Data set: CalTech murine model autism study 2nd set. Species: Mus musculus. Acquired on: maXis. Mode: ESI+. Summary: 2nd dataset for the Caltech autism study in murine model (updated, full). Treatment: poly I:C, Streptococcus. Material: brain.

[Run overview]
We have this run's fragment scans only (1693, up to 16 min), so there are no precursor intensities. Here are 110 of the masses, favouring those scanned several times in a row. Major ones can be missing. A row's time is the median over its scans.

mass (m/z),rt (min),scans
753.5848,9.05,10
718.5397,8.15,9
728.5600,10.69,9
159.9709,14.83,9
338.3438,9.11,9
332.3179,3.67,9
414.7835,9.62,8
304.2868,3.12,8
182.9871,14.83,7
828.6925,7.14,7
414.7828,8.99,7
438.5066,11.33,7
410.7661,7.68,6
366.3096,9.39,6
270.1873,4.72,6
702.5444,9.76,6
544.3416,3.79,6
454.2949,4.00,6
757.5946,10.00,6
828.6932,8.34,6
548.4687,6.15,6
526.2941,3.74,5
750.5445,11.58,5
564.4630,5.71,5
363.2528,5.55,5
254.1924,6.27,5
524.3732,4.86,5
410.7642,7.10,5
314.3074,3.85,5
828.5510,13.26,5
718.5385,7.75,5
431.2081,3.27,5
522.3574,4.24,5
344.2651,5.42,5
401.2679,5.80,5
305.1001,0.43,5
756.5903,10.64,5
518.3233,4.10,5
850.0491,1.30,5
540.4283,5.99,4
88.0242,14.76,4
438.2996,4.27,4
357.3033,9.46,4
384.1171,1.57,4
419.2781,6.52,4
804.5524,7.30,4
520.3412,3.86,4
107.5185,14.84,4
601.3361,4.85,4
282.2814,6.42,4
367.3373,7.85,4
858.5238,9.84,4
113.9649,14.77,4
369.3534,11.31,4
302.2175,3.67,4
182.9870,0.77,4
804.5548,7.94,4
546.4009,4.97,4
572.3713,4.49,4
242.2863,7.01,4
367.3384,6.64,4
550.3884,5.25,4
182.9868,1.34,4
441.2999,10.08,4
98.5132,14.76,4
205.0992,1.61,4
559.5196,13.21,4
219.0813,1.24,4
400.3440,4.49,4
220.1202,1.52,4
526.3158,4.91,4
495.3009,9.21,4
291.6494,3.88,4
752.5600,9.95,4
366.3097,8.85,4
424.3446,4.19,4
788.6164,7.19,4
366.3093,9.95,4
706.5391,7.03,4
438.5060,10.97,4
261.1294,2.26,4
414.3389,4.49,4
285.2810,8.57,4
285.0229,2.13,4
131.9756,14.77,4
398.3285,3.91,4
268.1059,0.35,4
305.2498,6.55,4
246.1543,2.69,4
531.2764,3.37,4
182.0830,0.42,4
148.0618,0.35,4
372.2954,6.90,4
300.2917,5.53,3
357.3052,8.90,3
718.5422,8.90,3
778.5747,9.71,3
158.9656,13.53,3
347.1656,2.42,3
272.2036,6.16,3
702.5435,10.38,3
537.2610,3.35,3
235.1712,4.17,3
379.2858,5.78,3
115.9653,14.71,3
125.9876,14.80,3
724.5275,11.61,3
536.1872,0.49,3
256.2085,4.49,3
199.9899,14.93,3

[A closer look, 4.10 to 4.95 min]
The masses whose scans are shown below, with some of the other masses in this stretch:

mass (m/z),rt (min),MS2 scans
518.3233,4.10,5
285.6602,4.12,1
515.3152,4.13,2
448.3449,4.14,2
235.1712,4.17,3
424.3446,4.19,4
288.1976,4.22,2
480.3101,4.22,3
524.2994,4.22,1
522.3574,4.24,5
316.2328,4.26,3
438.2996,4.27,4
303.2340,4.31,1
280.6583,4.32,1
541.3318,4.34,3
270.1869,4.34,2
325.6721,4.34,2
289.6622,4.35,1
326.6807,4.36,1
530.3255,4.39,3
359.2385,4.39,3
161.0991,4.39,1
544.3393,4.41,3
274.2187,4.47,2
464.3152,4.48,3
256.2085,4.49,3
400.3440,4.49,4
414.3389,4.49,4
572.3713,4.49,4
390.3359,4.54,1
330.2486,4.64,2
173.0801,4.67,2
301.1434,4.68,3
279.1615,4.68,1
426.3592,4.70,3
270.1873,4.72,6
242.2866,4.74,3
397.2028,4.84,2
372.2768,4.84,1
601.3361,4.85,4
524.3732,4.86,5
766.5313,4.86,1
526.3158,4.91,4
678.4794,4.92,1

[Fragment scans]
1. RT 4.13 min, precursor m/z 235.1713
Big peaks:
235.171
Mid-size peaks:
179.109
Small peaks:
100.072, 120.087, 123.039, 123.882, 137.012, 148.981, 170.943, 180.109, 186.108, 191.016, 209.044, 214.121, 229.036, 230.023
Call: [M+H]+ of C15H22O2; best candidate, uncertain: 3,5-Ditert-butyl-4-hydroxybenzaldehyde, CC(C)(C)c1cc(C=O)cc(C(C)(C)C)c1O. This scan alone may not settle the call. Estimated probability 0.68.
Structure candidates for C15H22O2 [M+H]+, most likely first: 3,5-Ditert-butyl-4-hydroxybenzaldehyde, CC(C)(C)c1cc(C=O)cc(C(C)(C)C)c1O (68%) | 3,5-Di-tert-butylsalicylaldehyde, CC(C)(C)c1cc(C=O)c(O)c(C(C)(C)C)c1 (17%) | not listed (15%)
Assigned peaks: 179.109 = C11H15O2+ loss of C4H8 | 235.171 = C15H23O2+ precursor

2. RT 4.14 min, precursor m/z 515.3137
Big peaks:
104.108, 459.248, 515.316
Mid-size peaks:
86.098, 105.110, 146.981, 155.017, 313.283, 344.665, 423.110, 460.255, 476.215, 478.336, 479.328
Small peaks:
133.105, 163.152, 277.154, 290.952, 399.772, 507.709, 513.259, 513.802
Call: Small ions: 104.108 C5H14NO+, 86.098 C5H12N+. Often a marker: 104.108 (choline); isomers are possible.

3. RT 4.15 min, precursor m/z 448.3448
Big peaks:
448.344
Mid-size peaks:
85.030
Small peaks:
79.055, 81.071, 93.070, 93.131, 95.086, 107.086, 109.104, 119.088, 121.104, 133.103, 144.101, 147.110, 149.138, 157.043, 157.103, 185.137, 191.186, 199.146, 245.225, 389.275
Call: Ion formula C27H46NO4+; adduct and structure open. Estimated probability 0.96.
Assigned peaks: 79.055 = C6H7+ | 81.071 = C6H9+ | 85.030 = C4H5O2+ | 93.070 = C7H9+ | 95.086 = C7H11+ | 107.086 = C8H11+ | 109.104 = C8H13+ | 133.103 = C10H13+ | 157.103 = C12H13+ | 389.275 = C24H37O4+ loss of C3H9N | 448.344 = C27H46NO4+ precursor

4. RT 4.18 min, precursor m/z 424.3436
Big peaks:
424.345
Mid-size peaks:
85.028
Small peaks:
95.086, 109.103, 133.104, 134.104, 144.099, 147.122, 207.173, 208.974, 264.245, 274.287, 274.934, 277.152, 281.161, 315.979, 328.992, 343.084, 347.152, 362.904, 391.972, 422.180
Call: Best ion formula, uncertain: C25H46NO4+.

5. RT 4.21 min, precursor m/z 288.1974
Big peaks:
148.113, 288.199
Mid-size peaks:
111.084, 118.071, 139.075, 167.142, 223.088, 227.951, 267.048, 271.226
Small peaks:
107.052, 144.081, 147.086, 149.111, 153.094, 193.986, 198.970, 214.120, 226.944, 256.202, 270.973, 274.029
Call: Best ion formula, uncertain: C18H26NO2+. This scan alone may not settle the call. Estimated probability 0.80.
Assigned peaks: 139.075 = C8H11O2+ | 148.113 = C10H14N+ | 288.199 = C18H26NO2+ precursor

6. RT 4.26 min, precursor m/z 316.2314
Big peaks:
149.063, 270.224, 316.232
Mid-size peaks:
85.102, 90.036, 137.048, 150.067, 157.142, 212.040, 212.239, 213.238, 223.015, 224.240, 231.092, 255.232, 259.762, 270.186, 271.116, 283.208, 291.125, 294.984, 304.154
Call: Small ions: 85.102 C6H13+.

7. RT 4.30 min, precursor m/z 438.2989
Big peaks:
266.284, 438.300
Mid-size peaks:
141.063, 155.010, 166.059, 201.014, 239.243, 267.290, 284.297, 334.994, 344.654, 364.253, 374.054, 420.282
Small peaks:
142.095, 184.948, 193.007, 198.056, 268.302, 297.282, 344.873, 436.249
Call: Tentatively the lipid LPE O-16:1 (C21H44NO6P, [M+H]+).

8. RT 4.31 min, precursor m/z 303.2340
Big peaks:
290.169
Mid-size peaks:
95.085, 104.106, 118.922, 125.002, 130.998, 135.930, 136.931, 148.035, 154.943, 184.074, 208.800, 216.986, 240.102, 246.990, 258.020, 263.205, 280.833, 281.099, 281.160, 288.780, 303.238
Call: Best ion formula, uncertain: C20H31O2+. This scan alone may not settle the call. Much of the strong signal is not assigned to this ion.

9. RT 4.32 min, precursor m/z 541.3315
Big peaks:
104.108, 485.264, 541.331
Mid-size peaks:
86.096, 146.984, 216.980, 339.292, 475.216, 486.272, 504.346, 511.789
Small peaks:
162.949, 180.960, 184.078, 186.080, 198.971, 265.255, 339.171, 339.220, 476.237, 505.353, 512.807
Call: Small ions: 104.108 C5H14NO+, 86.096 C5H12N+. Often a marker: 104.108 (choline); isomers are possible.

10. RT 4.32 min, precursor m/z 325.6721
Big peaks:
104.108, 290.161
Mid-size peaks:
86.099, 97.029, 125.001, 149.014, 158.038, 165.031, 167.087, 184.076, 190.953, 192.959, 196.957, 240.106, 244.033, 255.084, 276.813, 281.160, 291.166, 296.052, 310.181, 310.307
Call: Small ions: 104.108 C5H14NO+. Often a marker: 104.108 (choline); isomers are possible.

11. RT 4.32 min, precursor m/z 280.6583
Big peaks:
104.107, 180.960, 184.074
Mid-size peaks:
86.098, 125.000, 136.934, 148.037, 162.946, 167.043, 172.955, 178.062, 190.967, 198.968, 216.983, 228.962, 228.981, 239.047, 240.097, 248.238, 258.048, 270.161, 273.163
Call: Unassigned.

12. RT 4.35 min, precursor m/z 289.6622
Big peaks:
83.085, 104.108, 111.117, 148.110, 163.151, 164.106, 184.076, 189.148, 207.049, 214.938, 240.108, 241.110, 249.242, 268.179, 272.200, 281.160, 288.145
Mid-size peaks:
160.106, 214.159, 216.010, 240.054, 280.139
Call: Small ions: 83.085 C6H11+.

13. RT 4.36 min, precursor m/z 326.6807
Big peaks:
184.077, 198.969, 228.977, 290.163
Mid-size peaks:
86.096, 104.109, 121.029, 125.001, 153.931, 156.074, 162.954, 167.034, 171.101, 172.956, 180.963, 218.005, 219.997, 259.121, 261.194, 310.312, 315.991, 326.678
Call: Small ions: 104.109 C5H14NO+, 86.096 C5H12N+. Often a marker: 104.109 (choline), 86.096 (leucine or isoleucine immonium); isomers are possible.

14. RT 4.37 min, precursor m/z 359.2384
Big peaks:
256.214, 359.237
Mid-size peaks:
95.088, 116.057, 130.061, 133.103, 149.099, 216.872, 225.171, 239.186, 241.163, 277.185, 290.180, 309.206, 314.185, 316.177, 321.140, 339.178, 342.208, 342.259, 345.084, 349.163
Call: Small ions: 133.103 C10H13+, 95.088 C7H11+.

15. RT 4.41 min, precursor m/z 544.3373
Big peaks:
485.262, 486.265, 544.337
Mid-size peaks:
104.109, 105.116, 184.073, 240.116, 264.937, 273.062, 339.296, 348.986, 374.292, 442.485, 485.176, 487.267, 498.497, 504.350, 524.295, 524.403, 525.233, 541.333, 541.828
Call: Best ion formula, uncertain: C26H52NNaO7P+.

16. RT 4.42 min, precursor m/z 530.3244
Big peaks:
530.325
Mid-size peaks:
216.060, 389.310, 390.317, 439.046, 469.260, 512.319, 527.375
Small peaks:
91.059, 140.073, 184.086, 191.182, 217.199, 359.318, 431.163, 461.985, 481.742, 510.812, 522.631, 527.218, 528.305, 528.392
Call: Tentatively the lipid LPE 22:4 (C27H48NO7P, [M+H]+). Estimated probability 0.54.
Assigned peaks: 140.073 = C7H10NO2+ | 191.182 = C14H23+ | 217.199 = C16H25+ | 359.318 = C21H43O4+ | 389.310 = C25H41O3+ | 390.317 = C21H45NO3P+ | 512.319 = C27H47NO6P+ loss of H2O | 530.325 = C27H49NO7P+ precursor

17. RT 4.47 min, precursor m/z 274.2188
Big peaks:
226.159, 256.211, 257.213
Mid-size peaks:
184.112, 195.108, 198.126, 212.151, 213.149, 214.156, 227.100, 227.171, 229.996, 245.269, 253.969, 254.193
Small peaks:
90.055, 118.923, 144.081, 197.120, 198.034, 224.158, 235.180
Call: Best ion formula, uncertain: C18H28NO+. This scan alone may not settle the call. Estimated probability 0.72.
Assigned peaks: 144.081 = C10H10N+ | 226.159 = C16H20N+ | 256.211 = C18H26N+ loss of H2O

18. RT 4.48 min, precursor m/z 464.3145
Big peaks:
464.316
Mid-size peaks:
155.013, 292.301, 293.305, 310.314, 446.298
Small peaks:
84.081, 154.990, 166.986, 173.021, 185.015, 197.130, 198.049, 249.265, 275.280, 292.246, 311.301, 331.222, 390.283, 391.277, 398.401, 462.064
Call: Tentatively the lipid LPE O-18:2 (C23H46NO6P, [M+H]+). Estimated probability 0.58.
Assigned peaks: 84.081 = C5H10N+ | 154.990 = C6H4O3P+ | 173.021 = C3H10O6P+ | 197.130 = C8H22O3P+ | 292.301 = C20H38N+ | 310.314 = C20H40NO+ | 390.283 = C20H41NO4P+ loss of C3H6O2 | 464.316 = C23H47NO6P+ precursor

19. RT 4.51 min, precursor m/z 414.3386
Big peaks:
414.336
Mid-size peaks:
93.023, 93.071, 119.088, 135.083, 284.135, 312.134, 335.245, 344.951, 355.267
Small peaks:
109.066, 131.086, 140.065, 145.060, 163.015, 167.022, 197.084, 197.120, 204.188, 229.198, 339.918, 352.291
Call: Best ion formula, uncertain: C27H44NO2+.

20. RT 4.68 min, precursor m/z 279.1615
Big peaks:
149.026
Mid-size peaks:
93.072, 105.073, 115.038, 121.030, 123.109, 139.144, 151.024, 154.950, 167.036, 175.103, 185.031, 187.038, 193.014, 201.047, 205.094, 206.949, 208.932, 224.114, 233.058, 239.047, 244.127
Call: C16H23O4+; most likely C16H22O4 as [M+H]+. No structure assigned. Estimated probability 0.93. Likely class: Benzene and substituted derivatives.
Structure candidates for C16H22O4 [M+H]+, most likely first: Diisobutyl phthalate, CC(C)COC(=O)c1ccccc1C(=O)OCC(C)C (7%) | Dibutyl phthalate, CCCCOC(=O)c1ccccc1C(=O)OCCCC (3%) | not listed (90%)
Assigned peaks: 93.072 = C7H9+ | 121.030 = C7H5O2+ | 149.026 = C8H5O3+ | 167.036 = C8H7O4+

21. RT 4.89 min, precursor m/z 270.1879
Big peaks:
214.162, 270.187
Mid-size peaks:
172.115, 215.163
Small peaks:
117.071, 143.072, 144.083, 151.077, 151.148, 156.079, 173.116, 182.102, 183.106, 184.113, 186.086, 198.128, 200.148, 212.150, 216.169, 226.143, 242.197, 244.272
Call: C18H24NO+; most likely C18H23NO as [M+H]+. No structure assigned. This scan alone may not settle the call. Estimated probability 0.74.
Assigned peaks: 172.115 = C12H14N+ loss of C6H10O | 214.162 = C15H20N+ loss of C3H4O | 270.187 = C18H24NO+ precursor

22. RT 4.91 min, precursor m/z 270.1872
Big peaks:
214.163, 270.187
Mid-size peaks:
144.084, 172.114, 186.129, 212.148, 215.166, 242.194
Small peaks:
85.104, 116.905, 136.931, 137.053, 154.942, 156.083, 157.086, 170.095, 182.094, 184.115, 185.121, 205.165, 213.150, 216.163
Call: C18H24NO+; most likely C18H23NO as [M+H]+. No structure assigned. Estimated probability 0.86.
Assigned peaks: 172.114 = C12H14N+ loss of C6H10O | 184.115 = C13H14N+ loss of C5H10O | 186.129 = C13H16N+ loss of C5H8O | 214.163 = C15H20N+ loss of C3H4O | 242.194 = C17H24N+ loss of CO | 270.187 = C18H24NO+ precursor

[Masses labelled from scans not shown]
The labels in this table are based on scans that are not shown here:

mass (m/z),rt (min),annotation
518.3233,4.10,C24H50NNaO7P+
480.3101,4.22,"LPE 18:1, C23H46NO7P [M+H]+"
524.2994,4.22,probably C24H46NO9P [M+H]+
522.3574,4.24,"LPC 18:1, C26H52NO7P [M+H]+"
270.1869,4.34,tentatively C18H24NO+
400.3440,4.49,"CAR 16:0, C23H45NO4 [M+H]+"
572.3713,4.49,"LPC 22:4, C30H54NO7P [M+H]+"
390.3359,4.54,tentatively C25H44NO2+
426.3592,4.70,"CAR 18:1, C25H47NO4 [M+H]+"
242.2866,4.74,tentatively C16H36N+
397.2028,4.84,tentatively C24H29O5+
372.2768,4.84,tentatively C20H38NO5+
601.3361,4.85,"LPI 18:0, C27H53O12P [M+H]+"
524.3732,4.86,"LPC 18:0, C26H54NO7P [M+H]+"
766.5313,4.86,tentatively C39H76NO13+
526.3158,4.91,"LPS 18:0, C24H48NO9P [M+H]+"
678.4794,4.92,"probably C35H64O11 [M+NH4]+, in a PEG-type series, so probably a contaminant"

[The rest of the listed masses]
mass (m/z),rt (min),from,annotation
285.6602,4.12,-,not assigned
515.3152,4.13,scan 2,not assigned
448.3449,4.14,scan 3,C27H46NO4+
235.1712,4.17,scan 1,"tentatively 3,5-Ditert-butyl-4-hydroxybenzaldehyde, C15H22O2 [M+H]+, usually a lab contaminant"
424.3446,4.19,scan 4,tentatively C25H46NO4+
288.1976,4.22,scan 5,tentatively C18H26NO2+
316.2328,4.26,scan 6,not assigned
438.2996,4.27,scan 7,"tentatively LPE O-16:1, C21H44NO6P [M+H]+"
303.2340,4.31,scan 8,tentatively C20H31O2+ (the spectrum may be mixed)
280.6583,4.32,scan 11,not assigned
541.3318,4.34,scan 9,not assigned
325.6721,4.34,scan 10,not assigned
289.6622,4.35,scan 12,not assigned
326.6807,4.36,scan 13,not assigned
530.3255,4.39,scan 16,"tentatively LPE 22:4, C27H48NO7P [M+H]+"
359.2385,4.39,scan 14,not assigned
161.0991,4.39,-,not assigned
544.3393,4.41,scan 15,tentatively C26H52NNaO7P+
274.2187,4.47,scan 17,tentatively C18H28NO+
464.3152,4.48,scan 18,"tentatively LPE O-18:2, C23H46NO6P [M+H]+"
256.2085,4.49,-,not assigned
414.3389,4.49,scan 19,tentatively C27H44NO2+
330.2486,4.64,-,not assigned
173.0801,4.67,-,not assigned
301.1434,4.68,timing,probably [M+Na]+ of the molecule that gives 279.1615 (C16H22O4)
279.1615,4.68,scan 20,probably C16H22O4 [M+H]+
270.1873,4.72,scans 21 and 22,probably C18H23NO [M+H]+

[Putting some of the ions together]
- At 4.68 min, 2 masses probably come from one molecule, C16H22O4: 279.1615 [M+H]+ and 301.1434 [M+Na]+.